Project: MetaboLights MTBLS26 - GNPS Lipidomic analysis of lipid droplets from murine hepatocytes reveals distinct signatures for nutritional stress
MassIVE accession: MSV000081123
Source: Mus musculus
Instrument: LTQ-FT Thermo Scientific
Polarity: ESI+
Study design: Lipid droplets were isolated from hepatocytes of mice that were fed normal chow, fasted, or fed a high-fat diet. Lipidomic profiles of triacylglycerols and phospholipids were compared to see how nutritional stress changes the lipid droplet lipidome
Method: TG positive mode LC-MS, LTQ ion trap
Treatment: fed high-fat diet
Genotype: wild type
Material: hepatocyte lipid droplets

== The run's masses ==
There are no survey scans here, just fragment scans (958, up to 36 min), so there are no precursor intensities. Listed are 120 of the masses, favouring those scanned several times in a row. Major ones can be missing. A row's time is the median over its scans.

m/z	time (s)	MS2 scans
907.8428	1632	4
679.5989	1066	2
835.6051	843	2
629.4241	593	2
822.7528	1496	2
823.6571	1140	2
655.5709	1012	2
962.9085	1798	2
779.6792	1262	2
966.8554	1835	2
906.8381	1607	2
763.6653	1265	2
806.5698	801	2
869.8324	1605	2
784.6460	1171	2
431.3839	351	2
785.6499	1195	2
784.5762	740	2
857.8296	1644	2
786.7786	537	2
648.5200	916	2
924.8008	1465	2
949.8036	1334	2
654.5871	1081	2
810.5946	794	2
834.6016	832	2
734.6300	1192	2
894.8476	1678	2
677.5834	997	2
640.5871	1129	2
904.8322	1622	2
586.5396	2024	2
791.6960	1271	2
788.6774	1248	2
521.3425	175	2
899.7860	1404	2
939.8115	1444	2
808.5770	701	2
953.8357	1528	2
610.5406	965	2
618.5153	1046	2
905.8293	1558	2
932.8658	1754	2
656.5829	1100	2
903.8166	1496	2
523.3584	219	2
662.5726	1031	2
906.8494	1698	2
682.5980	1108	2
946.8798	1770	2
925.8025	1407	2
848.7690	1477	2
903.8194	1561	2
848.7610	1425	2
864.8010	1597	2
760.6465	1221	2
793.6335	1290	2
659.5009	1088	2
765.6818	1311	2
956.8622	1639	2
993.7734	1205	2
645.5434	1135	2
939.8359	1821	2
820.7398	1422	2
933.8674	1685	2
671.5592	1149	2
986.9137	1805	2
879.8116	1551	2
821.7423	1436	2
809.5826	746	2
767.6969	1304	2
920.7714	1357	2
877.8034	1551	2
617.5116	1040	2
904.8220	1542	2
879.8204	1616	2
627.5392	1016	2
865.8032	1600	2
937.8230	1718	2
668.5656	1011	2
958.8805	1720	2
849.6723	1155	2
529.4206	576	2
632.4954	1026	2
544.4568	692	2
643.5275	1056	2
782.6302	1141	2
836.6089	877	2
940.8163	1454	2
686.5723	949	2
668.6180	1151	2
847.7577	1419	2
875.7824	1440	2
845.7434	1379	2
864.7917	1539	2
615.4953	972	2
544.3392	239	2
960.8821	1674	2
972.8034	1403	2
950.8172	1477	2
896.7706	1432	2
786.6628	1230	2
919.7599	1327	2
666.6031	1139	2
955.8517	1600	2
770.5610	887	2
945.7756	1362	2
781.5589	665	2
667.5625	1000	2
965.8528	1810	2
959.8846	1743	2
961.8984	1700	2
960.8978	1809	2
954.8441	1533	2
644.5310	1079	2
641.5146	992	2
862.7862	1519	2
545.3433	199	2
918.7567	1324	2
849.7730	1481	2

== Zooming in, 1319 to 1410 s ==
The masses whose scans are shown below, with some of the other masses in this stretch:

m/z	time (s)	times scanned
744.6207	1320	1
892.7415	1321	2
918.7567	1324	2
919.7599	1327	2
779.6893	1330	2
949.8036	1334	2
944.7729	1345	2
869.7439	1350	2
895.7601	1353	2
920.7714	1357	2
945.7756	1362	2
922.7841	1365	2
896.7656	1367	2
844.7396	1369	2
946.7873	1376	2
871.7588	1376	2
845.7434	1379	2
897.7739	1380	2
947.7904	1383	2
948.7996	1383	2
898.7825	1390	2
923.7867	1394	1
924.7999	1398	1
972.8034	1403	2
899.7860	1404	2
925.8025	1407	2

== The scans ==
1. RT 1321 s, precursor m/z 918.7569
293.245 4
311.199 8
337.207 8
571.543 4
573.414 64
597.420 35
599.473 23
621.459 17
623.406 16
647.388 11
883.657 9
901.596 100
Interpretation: Tentative composition C59H100NO6+. Some main peaks are unassigned, so the spectrum may be mixed.

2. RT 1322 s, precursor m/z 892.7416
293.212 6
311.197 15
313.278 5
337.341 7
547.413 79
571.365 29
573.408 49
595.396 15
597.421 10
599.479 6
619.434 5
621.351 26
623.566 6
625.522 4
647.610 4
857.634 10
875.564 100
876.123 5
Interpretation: Tentative composition C57H98NO6+. Some main peaks are unassigned, so the spectrum may be mixed.

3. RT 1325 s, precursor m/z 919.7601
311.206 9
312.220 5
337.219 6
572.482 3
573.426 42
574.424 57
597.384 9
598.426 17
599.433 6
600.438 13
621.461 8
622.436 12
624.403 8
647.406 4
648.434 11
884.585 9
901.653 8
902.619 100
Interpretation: Tentative composition C59H100NO6+. What was isolated is the M+1 isotope of that ion.

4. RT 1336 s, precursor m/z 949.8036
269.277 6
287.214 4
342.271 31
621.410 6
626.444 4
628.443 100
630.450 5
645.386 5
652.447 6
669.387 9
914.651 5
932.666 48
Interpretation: Tentative composition C61H106NO6+. What was isolated is the M+1 isotope of that ion.

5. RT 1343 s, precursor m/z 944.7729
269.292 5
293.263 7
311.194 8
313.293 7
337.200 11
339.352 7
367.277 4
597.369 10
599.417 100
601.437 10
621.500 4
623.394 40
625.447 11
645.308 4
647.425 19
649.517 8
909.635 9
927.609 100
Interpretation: Tentative composition C61H102NO6+.
Peak assignments:
- 337.200 C19H29O5+
- 625.447 C39H61O6+
- 647.425 C41H59O6+
- 649.517 C43H69O4+

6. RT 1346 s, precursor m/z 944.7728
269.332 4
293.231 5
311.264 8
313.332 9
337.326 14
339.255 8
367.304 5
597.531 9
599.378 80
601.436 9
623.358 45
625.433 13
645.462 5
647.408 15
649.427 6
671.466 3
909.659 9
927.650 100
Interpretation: Tentative composition C61H102NO6+. Some main peaks are unassigned, so the spectrum may be mixed.

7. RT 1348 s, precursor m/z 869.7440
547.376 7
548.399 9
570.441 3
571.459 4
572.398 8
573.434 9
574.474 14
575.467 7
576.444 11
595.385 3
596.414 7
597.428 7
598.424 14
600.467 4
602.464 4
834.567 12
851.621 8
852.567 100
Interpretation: Tentative composition C55H98NO6+. What was isolated is the M+1 isotope of that ion.

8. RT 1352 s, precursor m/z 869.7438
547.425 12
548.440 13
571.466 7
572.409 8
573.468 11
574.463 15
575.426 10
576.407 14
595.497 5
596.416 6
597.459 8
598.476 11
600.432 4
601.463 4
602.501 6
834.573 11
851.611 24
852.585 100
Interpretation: Tentative composition C55H98NO6+. What was isolated is the M+1 isotope of that ion.

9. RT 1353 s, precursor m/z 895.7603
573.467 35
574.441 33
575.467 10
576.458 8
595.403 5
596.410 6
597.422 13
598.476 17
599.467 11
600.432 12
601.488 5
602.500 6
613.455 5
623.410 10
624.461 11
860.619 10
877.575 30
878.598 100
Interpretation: Tentative composition C57H100NO6+. What was isolated is the M+1 isotope of that ion.

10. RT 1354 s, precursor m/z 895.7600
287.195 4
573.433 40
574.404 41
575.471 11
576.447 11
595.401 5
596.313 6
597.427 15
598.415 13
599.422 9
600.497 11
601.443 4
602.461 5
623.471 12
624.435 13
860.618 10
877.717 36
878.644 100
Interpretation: Tentative composition C57H100NO6+. What was isolated is the M+1 isotope of that ion.

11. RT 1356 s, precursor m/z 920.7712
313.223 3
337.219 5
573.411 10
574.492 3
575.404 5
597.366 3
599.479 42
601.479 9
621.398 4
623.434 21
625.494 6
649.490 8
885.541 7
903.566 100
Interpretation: Tentative composition C59H102NO6+. Some main peaks are unassigned, so the spectrum may be mixed.

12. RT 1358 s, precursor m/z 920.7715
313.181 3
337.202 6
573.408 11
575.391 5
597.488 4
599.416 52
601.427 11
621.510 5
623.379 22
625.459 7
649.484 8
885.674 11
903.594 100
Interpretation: Tentative composition C59H102NO6+. Some main peaks are unassigned, so the spectrum may be mixed.

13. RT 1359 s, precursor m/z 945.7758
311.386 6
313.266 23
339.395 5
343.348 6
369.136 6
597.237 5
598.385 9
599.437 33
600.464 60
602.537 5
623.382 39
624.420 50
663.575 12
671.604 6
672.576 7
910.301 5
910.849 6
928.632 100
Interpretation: Tentative composition C61H102NO6+. What was isolated is the M+1 isotope of that ion.

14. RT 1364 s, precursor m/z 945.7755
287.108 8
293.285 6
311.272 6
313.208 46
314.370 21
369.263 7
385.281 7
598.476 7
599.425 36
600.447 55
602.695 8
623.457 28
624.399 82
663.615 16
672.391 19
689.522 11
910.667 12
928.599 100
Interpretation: Tentative composition C61H102NO6+. What was isolated is the M+1 isotope of that ion.

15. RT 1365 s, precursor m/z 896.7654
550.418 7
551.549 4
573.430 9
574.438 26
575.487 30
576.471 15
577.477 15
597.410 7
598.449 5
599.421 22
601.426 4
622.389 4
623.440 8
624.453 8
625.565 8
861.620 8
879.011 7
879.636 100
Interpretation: Tentative composition C57H102NO6+. This scan alone may not settle the call. Some main peaks are unassigned, so the spectrum may be mixed.

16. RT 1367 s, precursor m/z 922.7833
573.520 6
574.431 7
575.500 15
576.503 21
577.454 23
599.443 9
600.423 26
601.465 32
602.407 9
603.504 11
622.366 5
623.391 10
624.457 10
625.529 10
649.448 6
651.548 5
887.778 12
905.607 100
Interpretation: Tentative composition C59H104NO6+.
Peak assignments:
- 573.520 C38H69O3+
- 575.500 C37H67O4+
- 576.503 C36H66NO4+
- 600.423 C36H58NO6+
- 603.504 C38H67O5+
- 624.457 C39H62NO5+

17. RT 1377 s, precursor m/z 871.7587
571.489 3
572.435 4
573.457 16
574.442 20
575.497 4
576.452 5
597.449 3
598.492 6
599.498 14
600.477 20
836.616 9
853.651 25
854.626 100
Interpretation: Tentative composition C55H100NO6+. What was isolated is the M+1 isotope of that ion.

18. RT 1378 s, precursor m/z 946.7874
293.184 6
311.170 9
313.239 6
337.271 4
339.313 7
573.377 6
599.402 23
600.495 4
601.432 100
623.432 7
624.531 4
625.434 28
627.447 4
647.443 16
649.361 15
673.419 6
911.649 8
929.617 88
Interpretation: Tentative composition C61H104NO6+. Some main peaks are unassigned, so the spectrum may be mixed.

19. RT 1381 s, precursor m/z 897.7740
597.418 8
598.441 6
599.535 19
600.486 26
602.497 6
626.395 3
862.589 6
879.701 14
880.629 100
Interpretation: Tentative composition C57H102NO6+. What was isolated is the M+1 isotope of that ion.

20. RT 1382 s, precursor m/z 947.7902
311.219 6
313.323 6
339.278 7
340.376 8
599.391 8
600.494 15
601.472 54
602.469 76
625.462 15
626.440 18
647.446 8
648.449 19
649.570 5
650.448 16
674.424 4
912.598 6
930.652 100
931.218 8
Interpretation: Tentative composition C61H104NO6+. What was isolated is the M+1 isotope of that ion.

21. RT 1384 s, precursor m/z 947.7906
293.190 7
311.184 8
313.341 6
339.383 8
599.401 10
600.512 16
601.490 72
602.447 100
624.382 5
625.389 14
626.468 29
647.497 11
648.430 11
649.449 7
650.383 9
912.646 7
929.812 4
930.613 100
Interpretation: Tentative composition C61H104NO6+. What was isolated is the M+1 isotope of that ion.

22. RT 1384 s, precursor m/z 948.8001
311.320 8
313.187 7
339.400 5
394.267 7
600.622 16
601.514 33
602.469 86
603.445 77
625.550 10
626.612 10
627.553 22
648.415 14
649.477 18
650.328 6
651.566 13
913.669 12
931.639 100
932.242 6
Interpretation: Tentative composition C61H106NO6+. Likely class: Glycerolipids.
Peak assignments:
- 339.400 C24H51+
- 601.514 C39H69O4+
- 625.550 C42H73O3+
- 626.612 C39H80NO4+
- 649.477 C42H65O5+
- 651.566 C44H75O3+

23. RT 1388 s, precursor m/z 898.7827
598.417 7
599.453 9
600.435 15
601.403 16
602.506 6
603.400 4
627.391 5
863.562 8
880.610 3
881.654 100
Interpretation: Tentative composition C57H104NO6+. This scan alone may not settle the call. Some main peaks are unassigned, so the spectrum may be mixed.

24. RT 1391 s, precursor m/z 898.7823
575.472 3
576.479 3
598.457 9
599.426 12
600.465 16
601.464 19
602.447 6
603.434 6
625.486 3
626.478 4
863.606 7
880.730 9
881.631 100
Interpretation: Tentative composition C57H104NO6+. This scan alone may not settle the call. Some main peaks are unassigned, so the spectrum may be mixed.

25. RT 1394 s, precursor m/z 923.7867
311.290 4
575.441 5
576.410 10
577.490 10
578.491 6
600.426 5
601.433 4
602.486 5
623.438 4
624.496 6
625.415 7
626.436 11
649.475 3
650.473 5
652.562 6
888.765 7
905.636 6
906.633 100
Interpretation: Tentative composition C59H104NO6+. What was isolated is the M+1 isotope of that ion.

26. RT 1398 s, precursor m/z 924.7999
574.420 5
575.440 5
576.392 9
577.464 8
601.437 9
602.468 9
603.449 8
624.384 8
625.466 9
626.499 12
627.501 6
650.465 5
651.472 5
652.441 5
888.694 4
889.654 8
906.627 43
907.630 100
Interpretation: Tentative composition C59H106NO6+. Some main peaks are unassigned, so the spectrum may be mixed.

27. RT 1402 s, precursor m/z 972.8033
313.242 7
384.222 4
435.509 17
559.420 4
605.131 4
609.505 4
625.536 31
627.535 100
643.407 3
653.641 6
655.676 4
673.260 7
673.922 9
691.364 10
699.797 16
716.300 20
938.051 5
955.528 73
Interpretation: Ion C63H106NO6+, likely [M+NH4]+ of C63H102O6; structure open.
Peak assignments:
- 627.535 C41H71O4+
- 653.641 C42H85O4+
- 655.676 C46H87O+

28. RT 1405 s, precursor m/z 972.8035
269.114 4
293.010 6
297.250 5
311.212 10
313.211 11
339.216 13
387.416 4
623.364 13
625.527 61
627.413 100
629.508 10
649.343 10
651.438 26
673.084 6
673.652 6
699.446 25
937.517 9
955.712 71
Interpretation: Tentative composition C63H106NO6+. Some main peaks are unassigned, so the spectrum may be mixed.

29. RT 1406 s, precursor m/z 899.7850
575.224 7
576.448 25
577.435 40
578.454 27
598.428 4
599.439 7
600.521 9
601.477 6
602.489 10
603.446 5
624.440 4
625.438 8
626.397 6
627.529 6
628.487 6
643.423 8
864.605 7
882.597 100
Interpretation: Tentative composition C56H103N2O6+. This ion alone may not settle the call. Some main peaks are unassigned, so the spectrum may be mixed.

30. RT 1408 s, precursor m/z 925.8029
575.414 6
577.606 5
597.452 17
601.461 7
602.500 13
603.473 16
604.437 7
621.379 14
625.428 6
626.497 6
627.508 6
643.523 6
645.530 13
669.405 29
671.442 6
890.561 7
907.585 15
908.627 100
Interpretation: Tentative composition C59H106NO6+. What was isolated is the M+1 isotope of that ion.

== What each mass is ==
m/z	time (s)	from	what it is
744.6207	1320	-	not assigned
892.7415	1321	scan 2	tentatively C57H98NO6+ (the spectrum may be mixed)
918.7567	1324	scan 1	tentatively C59H100NO6+ (the spectrum may be mixed)
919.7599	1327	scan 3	perhaps an isotope peak of C59H100NO6+
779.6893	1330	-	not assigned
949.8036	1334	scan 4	perhaps an isotope peak of C61H106NO6+
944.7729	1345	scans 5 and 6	tentatively C61H102NO6+
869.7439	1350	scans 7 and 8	perhaps an isotope peak of C55H98NO6+
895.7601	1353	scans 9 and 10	perhaps an isotope peak of C57H100NO6+
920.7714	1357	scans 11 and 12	tentatively C59H102NO6+ (the spectrum may be mixed)
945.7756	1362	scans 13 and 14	perhaps an isotope peak of C61H102NO6+
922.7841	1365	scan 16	tentatively C59H104NO6+
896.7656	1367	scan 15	tentatively C57H102NO6+ (the spectrum may be mixed)
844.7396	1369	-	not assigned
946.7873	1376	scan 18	tentatively C61H104NO6+ (the spectrum may be mixed)
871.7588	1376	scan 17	perhaps an isotope peak of C55H100NO6+
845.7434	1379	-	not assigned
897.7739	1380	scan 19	perhaps an isotope peak of C57H102NO6+
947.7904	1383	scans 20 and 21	perhaps an isotope peak of C61H104NO6+
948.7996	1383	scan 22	tentatively C61H106NO6+
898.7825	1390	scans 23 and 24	tentatively C57H104NO6+ (the spectrum may be mixed)
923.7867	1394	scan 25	perhaps an isotope peak of C59H104NO6+
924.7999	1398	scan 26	tentatively C59H106NO6+ (the spectrum may be mixed)
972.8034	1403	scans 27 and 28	probably C63H102O6 [M+NH4]+
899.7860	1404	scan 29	tentatively C56H103N2O6+ (the spectrum may be mixed)
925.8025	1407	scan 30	perhaps an isotope peak of C59H106NO6+